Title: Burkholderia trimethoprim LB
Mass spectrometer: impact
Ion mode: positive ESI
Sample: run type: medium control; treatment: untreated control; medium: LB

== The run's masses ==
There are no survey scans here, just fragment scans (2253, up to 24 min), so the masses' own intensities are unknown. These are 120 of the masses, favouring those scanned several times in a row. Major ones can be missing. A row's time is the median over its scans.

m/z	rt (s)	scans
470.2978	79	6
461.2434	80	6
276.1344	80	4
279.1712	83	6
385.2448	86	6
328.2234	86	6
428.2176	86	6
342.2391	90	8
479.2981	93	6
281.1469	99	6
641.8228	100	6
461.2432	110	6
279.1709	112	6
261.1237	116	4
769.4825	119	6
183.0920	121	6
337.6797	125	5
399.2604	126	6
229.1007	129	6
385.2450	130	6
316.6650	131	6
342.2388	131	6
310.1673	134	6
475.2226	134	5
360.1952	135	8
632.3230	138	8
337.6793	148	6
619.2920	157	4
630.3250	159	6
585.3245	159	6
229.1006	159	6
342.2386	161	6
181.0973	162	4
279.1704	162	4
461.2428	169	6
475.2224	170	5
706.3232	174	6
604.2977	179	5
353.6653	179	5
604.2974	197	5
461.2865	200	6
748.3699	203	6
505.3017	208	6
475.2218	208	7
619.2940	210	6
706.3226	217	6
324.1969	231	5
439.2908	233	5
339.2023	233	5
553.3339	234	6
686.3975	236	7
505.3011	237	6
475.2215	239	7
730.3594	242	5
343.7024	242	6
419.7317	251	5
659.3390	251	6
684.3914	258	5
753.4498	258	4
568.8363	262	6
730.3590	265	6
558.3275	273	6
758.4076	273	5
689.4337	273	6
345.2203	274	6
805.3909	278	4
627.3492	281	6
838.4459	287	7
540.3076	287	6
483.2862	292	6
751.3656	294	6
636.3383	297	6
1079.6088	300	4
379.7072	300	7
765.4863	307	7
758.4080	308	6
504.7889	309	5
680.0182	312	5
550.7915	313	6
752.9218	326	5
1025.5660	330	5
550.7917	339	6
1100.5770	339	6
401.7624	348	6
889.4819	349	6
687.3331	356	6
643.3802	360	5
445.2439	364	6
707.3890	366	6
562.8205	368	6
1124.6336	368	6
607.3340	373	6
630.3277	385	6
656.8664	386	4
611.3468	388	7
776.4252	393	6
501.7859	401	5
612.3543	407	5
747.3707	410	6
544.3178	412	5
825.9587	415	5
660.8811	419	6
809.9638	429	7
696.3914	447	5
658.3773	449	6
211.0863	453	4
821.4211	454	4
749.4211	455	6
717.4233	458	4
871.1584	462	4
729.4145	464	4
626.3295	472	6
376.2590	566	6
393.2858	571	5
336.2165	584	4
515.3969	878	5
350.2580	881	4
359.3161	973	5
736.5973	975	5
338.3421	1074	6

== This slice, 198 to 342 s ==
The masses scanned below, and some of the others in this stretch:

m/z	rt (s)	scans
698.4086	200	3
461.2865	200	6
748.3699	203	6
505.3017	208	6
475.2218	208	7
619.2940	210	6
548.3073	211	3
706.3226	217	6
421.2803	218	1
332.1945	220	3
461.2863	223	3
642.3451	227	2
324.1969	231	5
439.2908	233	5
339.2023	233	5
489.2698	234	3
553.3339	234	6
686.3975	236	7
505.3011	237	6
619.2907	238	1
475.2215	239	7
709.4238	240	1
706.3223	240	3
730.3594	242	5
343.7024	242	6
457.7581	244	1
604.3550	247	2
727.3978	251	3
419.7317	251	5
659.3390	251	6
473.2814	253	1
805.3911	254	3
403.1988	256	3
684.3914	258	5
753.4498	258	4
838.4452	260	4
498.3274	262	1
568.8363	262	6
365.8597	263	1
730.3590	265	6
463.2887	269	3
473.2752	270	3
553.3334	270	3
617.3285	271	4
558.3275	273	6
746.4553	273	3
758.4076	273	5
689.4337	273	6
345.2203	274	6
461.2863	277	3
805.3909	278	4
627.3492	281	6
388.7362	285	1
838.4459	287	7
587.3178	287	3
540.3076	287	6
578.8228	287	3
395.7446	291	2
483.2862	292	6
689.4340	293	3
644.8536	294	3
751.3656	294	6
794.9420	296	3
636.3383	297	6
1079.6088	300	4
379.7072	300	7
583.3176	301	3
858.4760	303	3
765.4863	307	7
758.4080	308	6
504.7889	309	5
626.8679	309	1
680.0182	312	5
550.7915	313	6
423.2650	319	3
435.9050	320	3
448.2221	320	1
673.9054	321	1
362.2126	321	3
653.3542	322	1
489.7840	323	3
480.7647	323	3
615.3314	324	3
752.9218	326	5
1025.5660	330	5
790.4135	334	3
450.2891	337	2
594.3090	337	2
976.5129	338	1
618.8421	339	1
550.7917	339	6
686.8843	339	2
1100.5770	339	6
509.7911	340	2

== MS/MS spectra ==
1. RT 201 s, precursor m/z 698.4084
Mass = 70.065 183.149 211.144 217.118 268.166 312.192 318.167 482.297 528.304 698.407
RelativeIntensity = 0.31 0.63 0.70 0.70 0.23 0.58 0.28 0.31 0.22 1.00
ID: C32H56N7O10+; most likely C32H55N7O10 as [M+H]+. No structure assigned. Class: Polypeptides.
Assigned peaks:
  698.407: C32H56N7O10+ (precursor)
  528.304: C24H42N5O8+
  268.166: C13H22N3O3+
  217.118: C9H17N2O4+
  211.144: C11H19N2O2+
  70.065: C4H8N+

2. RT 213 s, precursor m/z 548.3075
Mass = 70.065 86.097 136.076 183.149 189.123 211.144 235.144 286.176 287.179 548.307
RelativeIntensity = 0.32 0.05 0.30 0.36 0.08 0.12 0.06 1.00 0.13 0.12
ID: C27H42N5O7+; most likely C27H41N5O7 as [M+H]+. No structure assigned. Class: Polypeptides.
Assigned peaks:
  548.307: C27H42N5O7+ (precursor)
  286.176: C13H24N3O4+
  235.144: C13H19N2O2+
  211.144: C11H19N2O2+
  189.123: C8H17N2O3+
  136.076: C8H10NO+
  86.097: C5H12N+
  70.065: C4H8N+
Ranked candidates for C27H41N5O7 [M+H]+:
  CC(C)CC(NC(=O)C1CCCN1C(=O)C(NC(=O)C(N)Cc1ccc(O)cc1)C(C)C)C(=O)NCC(=O)O (in silico): 0.07
  CCC(C)C(NC(=O)C1CCCN1C(=O)C(NC(=O)C(N)Cc1ccc(O)cc1)C(C)C)C(=O)NCC(=O)O (in silico): 0.04
  something else: 0.89

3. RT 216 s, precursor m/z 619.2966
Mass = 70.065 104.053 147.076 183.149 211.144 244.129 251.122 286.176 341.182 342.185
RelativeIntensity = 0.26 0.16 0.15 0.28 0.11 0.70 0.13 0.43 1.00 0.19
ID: By mass alone: 147.076 C5H11N2O3+, 70.065 C4H8N+. Formula: undetermined. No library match.

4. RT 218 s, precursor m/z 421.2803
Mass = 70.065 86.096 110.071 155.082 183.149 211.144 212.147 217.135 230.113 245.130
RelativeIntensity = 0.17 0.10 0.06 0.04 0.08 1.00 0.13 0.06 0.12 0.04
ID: The ion is C22H37N4O4+. Class: Carboxylic acids and derivatives.
Assigned peaks:
  230.113: C9H16N3O4+
  211.144: C11H19N2O2+
  110.071: C5H8N3+
  86.096: C5H12N+
  70.065: C4H8N+

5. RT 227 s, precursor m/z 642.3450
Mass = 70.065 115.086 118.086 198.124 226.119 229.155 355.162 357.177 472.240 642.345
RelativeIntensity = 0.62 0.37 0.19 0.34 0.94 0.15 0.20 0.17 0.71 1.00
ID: C28H48N7O10+; most likely C28H47N7O10 as [M+H]+. No structure assigned.
Assigned peaks:
  642.345: C28H48N7O10+ (precursor)
  472.240: C20H34N5O8+
  355.162: C15H23N4O6+
  229.155: C11H21N2O3+
  226.119: C10H16N3O3+
  198.124: C9H16N3O2+
  118.086: C5H12NO2+
  115.086: C5H11N2O+
  70.065: C4H8N+

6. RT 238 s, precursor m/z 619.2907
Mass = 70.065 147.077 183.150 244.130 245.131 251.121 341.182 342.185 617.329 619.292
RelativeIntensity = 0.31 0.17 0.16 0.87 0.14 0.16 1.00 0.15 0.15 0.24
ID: C29H43N6O7S+; most likely C29H42N6O7S as [M+H]+. No structure assigned.
Assigned peaks:
  619.292: C29H43N6O7S+ (precursor)
  341.182: C15H25N4O5+
  251.121: C13H19N2OS+
  244.130: C10H18N3O4+
  147.077: C5H11N2O3+
  70.065: C4H8N+
Ranked candidates for C29H42N6O7S [M+H]+:
  CSCCC(N)C(=O)NC(Cc1ccccc1)C(=O)N1CCCC1C(=O)N1CCCC1C(=O)NC(CCC(N)=O)C(=O)O (in silico): 0.23
  something else: 0.77

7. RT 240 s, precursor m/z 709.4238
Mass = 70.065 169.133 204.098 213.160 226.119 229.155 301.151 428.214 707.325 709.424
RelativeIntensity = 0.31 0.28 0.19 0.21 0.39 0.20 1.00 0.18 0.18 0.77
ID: C33H57N8O9+; most likely C33H56N8O9 as [M+H]+. No structure assigned.
Assigned peaks:
  709.424: C33H57N8O9+ (precursor)
  428.214: C18H30N5O7+
  229.155: C11H21N2O3+
  226.119: C10H16N3O3+
  213.160: C11H21N2O2+
  204.098: C7H14N3O4+
  169.133: C9H17N2O+
  70.065: C4H8N+

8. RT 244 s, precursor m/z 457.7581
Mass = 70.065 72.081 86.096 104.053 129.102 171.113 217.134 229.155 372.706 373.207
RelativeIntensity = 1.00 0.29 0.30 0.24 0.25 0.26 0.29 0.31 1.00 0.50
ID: By mass alone: 171.113 C8H15N2O2+, 129.102 C6H13N2O+, 86.096 C5H12N+, 72.081 C4H10N+, 70.065 C4H8N+. Formula: undetermined. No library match.

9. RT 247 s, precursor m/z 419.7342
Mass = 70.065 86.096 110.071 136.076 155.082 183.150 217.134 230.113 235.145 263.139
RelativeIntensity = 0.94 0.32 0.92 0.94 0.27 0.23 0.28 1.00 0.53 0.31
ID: By mass alone: 136.076 C8H10NO+, 110.071 C5H8N3+, 86.096 C5H12N+, 70.065 C4H8N+. Formula: undetermined. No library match.

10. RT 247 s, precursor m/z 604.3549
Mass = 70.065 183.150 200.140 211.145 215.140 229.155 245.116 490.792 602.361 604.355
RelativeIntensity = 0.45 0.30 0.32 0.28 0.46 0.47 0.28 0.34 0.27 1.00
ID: By mass alone: 70.065 C4H8N+. Formula: undetermined. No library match.

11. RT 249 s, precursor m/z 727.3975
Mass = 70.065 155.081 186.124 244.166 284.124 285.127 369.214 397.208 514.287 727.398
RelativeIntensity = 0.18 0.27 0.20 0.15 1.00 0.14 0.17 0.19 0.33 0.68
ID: Best ion formula, uncertain: C32H55N8O11+.
Assigned peaks:
  727.398: C32H55N8O11+ (precursor)
  514.287: C23H40N5O8+
  244.166: C11H22N3O3+
  186.124: C8H16N3O2+
  155.081: C7H11N2O2+
  70.065: C4H8N+

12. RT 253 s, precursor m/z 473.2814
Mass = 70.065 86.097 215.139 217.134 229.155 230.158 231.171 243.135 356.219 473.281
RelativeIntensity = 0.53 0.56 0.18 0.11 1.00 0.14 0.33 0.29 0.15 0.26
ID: By mass alone: 86.097 C5H12N+, 70.065 C4H8N+. Formula: undetermined. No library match.

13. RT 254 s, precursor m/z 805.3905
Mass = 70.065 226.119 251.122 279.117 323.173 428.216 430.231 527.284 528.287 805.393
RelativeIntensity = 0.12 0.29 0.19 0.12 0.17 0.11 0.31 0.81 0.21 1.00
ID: C37H57N8O10S+; most likely C37H56N8O10S as [M+H]+. No structure assigned.
Assigned peaks:
  805.393: C37H57N8O10S+ (precursor)
  226.119: C10H16N3O3+
  70.065: C4H8N+
Ranked candidates for C37H56N8O10S [M+H]+:
  CSCCC(N)C(=O)NC(Cc1ccccc1)C(=O)N1CCCC1C(=O)N1CCCC1C(=O)NC(CCC(N)=O)C(=O)NC(CO)C(=O)NC(C(=O)O)C(C)C (in silico): 0.19
  something else: 0.81

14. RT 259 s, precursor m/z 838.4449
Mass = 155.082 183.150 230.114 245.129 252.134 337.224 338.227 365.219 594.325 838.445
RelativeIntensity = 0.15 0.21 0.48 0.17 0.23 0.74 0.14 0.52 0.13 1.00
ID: C41H60N9O10+; most likely C41H59N9O10 as [M+H]+. No structure assigned.
Assigned peaks:
  838.445: C41H60N9O10+ (precursor)
  252.134: C12H18N3O3+
  245.129: C14H17N2O2+
  155.082: C7H11N2O2+
Ranked candidates for C41H59N9O10 [M+H]+:
  CCC(C)C(NC(=O)C1CCCN1C(=O)CNC(=O)C1CCCN1C(=O)C(Cc1ccccc1)NC(=O)C1CCCN1)C(=O)N1CCCC1C(=O)NC(CC(N)=O)C(=O)O: 0.43
  CC(C)CC(NC(=O)C1CCCN1C(=O)CNC(=O)C1CCCN1C(=O)C(Cc1ccccc1)NC(=O)C1CCCN1)C(=O)N1CCCC1C(=O)NC(CC(N)=O)C(=O)O (in silico): 0.03
  something else: 0.54

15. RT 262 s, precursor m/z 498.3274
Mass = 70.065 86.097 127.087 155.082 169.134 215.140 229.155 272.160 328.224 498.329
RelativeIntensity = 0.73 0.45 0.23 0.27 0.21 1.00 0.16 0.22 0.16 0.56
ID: C24H44N5O6+; most likely C24H43N5O6 as [M+H]+. No structure assigned.
Assigned peaks:
  498.329: C24H44N5O6+ (precursor)
  328.224: C16H30N3O4+
  272.160: C12H22N3O4+
  229.155: C11H21N2O3+
  215.140: C10H19N2O3+
  169.134: C9H17N2O+
  155.082: C7H11N2O2+
  127.087: C6H11N2O+
  86.097: C5H12N+
  70.065: C4H8N+

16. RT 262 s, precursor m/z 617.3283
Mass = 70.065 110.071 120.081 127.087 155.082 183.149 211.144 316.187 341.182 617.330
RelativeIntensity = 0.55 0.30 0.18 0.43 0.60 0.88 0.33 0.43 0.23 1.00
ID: C30H45N6O8+; most likely C30H44N6O8 as [M+H]+. No structure assigned. Class: Polypeptides.
Assigned peaks:
  617.330: C30H45N6O8+ (precursor)
  341.182: C15H25N4O5+
  316.187: C14H26N3O5+
  211.144: C11H19N2O2+
  155.082: C7H11N2O2+
  127.087: C6H11N2O+
  110.071: C5H8N3+
  70.065: C4H8N+
Ranked candidates for C30H44N6O8 [M+H]+:
  CC(C)CC(NC(=O)C1CCCN1C(=O)C(Cc1ccccc1)NC(=O)C1CCCN1C(=O)CN)C(=O)NC(CO)C(=O)O (in silico): 0.08
  CCC(C)C(NC(=O)C1CCCN1C(=O)C(Cc1ccccc1)NC(=O)C1CCCN1C(=O)CN)C(=O)NC(CO)C(=O)O (in silico): 0.08
  something else: 0.84

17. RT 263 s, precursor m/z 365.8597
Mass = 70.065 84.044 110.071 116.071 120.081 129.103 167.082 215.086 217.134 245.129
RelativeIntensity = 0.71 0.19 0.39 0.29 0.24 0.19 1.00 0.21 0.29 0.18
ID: By mass alone: 129.103 C6H13N2O+, 116.071 C5H10NO2+, 84.044 C4H6NO+, 70.065 C4H8N+. Formula: undetermined. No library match.

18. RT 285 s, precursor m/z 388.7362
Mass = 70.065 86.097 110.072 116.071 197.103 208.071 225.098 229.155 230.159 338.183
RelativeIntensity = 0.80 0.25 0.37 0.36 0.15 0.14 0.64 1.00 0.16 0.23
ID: By mass alone: 116.071 C5H10NO2+, 86.097 C5H12N+, 70.065 C4H8N+. Formula: undetermined. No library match.

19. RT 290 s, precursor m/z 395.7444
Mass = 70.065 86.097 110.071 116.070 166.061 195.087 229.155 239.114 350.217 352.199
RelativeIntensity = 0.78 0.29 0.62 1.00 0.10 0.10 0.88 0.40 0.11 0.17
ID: By mass alone: 116.070 C5H10NO2+, 110.071 C5H8N3+, 86.097 C5H12N+, 70.065 C4H8N+. Formula: undetermined. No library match.

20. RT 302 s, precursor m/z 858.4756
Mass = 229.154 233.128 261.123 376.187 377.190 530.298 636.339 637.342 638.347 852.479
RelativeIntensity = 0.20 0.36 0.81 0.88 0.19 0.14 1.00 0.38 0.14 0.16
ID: Formula: undetermined. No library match.

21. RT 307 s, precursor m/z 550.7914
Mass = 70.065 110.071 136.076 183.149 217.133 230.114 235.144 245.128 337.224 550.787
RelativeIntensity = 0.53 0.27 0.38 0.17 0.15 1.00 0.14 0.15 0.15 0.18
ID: By mass alone: 110.071 C5H8N3+, 70.065 C4H8N+. Formula: undetermined. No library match.

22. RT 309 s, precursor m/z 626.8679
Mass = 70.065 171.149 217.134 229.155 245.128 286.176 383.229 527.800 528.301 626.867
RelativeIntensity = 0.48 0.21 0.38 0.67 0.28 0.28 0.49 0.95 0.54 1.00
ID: By mass alone: 171.149 C9H19N2O+, 70.065 C4H8N+. Formula: undetermined. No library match.

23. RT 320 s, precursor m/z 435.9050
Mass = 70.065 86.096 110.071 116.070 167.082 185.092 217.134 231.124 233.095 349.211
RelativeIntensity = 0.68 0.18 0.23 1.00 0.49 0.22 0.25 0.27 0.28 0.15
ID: By mass alone: 116.070 C5H10NO2+, 110.071 C5H8N3+, 86.096 C5H12N+, 70.065 C4H8N+. Formula: undetermined. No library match.

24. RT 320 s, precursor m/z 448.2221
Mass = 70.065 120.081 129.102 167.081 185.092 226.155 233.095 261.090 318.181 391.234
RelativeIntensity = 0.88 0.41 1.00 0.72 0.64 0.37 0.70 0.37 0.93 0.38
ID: By mass alone: 70.065 C4H8N+. Candidate ion formulas, none certain: C26H30N3O4+ 0.29. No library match.

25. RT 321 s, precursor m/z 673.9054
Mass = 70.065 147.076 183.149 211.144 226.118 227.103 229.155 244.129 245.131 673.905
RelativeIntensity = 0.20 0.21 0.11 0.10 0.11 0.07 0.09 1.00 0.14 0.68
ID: By mass alone: 147.076 C5H11N2O3+, 70.065 C4H8N+. Formula: undetermined. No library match.

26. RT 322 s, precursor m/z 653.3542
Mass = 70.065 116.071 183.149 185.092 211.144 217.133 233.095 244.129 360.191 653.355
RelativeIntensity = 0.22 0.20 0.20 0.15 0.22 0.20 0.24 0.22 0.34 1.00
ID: By mass alone: 116.071 C5H10NO2+, 70.065 C4H8N+. Formula: undetermined. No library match.

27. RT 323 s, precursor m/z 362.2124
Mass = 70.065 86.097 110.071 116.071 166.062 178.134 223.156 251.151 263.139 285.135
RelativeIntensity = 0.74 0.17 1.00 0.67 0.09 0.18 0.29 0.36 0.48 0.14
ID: By mass alone: 116.071 C5H10NO2+, 86.097 C5H12N+, 70.065 C4H8N+. Formula: undetermined. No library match.

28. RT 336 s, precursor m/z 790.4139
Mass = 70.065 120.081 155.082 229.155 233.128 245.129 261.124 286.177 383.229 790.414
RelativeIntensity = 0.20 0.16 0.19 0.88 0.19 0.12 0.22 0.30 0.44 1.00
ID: [M+H]+ of C41H55N7O9; probably CCC(C)C(NC(=O)C1CCCN1C(=O)CNC(=O)C1CCCN1C(=O)C(Cc1ccccc1)NC(=O)C1CCCN1C(=O)C(N)Cc1ccc(O)cc1)C(=O)O or a near isomer.
Assigned peaks:
  790.414: C41H56N7O9+ (precursor)
  261.124: C14H17N2O3+
  245.129: C14H17N2O2+
  233.128: C13H17N2O2+
  229.155: C11H21N2O3+
  155.082: C7H11N2O2+
  70.065: C4H8N+

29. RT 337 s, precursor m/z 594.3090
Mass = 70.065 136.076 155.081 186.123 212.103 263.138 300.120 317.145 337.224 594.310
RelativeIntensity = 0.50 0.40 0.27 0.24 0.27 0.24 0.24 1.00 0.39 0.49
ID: By mass alone: 136.076 C8H10NO+, 70.065 C4H8N+. Formula: undetermined. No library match.

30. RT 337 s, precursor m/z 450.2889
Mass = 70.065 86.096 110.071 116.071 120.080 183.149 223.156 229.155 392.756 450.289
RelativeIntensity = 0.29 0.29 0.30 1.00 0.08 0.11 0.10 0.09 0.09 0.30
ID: By mass alone: 116.071 C5H10NO2+, 110.071 C5H8N3+, 86.096 C5H12N+, 70.065 C4H8N+. Formula: undetermined. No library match.

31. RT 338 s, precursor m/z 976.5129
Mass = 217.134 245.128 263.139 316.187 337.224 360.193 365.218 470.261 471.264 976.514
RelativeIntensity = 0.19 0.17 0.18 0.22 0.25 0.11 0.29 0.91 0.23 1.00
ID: C49H70N9O12+; most likely C49H69N9O12 as [M+H]+. No structure assigned.
Assigned peaks:
  976.514: C49H70N9O12+ (precursor)
  263.139: C14H19N2O3+
  245.128: C14H17N2O2+
  217.134: C13H17N2O+

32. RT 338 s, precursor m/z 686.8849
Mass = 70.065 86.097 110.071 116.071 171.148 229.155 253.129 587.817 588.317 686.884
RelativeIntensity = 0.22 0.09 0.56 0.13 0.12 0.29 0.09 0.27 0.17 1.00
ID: By mass alone: 116.071 C5H10NO2+, 110.071 C5H8N3+, 86.097 C5H12N+, 70.065 C4H8N+. Formula: undetermined. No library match.

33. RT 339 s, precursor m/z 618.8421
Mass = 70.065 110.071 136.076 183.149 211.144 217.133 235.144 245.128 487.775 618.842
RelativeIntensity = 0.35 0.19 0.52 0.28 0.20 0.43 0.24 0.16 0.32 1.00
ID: By mass alone: 110.071 C5H8N3+, 70.065 C4H8N+. Formula: undetermined. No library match.

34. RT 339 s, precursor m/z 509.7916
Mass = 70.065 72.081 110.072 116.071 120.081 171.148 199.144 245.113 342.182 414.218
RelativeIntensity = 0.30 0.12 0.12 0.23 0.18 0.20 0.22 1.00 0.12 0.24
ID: By mass alone: 116.071 C5H10NO2+, 72.081 C4H10N+, 70.065 C4H8N+. Formula: undetermined. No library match.

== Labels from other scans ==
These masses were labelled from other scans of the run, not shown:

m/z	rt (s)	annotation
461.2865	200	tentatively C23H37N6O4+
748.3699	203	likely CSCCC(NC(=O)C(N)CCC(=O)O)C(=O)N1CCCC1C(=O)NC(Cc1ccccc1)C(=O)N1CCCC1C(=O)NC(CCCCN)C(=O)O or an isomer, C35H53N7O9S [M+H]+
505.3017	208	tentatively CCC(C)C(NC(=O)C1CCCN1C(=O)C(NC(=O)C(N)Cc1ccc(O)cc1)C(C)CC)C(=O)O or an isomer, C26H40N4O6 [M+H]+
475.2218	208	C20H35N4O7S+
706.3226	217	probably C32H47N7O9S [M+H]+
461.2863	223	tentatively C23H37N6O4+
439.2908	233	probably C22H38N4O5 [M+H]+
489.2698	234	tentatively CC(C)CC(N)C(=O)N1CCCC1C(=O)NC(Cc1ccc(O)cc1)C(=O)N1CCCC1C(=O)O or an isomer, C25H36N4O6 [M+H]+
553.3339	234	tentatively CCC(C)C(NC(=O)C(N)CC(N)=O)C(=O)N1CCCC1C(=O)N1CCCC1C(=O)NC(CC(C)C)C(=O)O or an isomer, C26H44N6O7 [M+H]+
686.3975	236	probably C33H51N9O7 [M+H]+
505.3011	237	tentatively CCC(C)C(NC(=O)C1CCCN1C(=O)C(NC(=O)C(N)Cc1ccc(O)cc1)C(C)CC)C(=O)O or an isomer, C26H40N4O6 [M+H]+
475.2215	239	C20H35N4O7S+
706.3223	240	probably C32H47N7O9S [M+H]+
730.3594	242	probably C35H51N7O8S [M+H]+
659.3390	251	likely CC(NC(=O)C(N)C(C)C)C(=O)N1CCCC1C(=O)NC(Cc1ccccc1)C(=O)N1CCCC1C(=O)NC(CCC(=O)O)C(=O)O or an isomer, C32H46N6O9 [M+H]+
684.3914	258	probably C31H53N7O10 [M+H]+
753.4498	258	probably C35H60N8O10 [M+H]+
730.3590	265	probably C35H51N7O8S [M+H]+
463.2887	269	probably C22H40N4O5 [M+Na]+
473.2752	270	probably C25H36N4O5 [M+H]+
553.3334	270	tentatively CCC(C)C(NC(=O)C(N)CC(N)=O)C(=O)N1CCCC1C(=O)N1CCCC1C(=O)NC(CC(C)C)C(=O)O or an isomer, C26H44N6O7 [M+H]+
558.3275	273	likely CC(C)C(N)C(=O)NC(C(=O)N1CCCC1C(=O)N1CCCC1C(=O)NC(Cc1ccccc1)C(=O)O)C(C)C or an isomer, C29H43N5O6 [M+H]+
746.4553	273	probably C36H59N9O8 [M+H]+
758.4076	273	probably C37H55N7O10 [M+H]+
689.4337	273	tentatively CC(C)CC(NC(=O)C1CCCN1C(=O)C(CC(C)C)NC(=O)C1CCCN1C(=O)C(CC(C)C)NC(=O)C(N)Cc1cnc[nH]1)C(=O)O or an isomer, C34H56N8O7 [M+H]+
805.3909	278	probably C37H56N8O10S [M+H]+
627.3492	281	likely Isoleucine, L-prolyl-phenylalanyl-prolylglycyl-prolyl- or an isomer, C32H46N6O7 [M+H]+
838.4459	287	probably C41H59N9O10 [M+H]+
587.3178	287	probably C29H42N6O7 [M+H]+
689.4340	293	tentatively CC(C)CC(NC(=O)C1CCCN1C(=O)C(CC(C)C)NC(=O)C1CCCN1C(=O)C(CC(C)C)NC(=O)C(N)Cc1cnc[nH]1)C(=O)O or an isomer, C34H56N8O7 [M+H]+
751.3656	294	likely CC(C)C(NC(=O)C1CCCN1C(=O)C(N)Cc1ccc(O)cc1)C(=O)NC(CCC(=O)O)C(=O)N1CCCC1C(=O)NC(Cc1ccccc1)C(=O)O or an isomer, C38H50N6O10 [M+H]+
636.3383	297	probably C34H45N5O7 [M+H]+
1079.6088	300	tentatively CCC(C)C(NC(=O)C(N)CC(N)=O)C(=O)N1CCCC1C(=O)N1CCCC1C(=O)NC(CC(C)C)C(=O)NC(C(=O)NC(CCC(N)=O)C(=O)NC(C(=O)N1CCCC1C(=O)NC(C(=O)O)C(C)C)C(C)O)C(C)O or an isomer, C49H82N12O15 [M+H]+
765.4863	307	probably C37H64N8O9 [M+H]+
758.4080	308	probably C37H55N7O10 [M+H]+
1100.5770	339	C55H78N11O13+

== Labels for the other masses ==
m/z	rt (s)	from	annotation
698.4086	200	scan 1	probably C32H55N7O10 [M+H]+
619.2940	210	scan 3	no label
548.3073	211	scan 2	probably C27H41N5O7 [M+H]+
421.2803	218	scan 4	C22H37N4O4+
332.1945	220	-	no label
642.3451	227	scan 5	probably C28H47N7O10 [M+H]+
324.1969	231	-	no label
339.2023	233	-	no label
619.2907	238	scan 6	probably C29H42N6O7S [M+H]+
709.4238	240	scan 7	probably C33H56N8O9 [M+H]+
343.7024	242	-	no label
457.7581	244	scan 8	no label
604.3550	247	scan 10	no label
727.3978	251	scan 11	tentatively C32H55N8O11+
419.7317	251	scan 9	no label
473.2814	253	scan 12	no label
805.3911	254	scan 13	probably C37H56N8O10S [M+H]+
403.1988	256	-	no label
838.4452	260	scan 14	probably C41H59N9O10 [M+H]+
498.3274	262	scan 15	probably C24H43N5O6 [M+H]+
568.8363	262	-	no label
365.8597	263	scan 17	no label
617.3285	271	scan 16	probably C30H44N6O8 [M+H]+
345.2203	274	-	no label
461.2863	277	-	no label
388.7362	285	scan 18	no label
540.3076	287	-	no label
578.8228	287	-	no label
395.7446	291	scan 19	no label
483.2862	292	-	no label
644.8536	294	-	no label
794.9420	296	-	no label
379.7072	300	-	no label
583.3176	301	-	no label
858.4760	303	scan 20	no label
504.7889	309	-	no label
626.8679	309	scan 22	no label
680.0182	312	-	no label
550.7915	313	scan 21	no label
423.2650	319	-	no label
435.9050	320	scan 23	no label
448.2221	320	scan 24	no label
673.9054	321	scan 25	no label
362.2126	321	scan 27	no label
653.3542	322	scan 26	no label
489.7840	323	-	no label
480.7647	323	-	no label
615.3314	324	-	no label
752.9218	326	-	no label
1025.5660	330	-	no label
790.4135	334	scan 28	likely CCC(C)C(NC(=O)C1CCCN1C(=O)CNC(=O)C1CCCN1C(=O)C(Cc1ccccc1)NC(=O)C1CCCN1C(=O)C(N)Cc1ccc(O)cc1)C(=O)O or an isomer, C41H55N7O9 [M+H]+
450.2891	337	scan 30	no label
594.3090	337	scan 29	no label
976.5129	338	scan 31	probably C49H69N9O12 [M+H]+
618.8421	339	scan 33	no label
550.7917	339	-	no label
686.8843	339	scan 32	no label
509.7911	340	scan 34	no label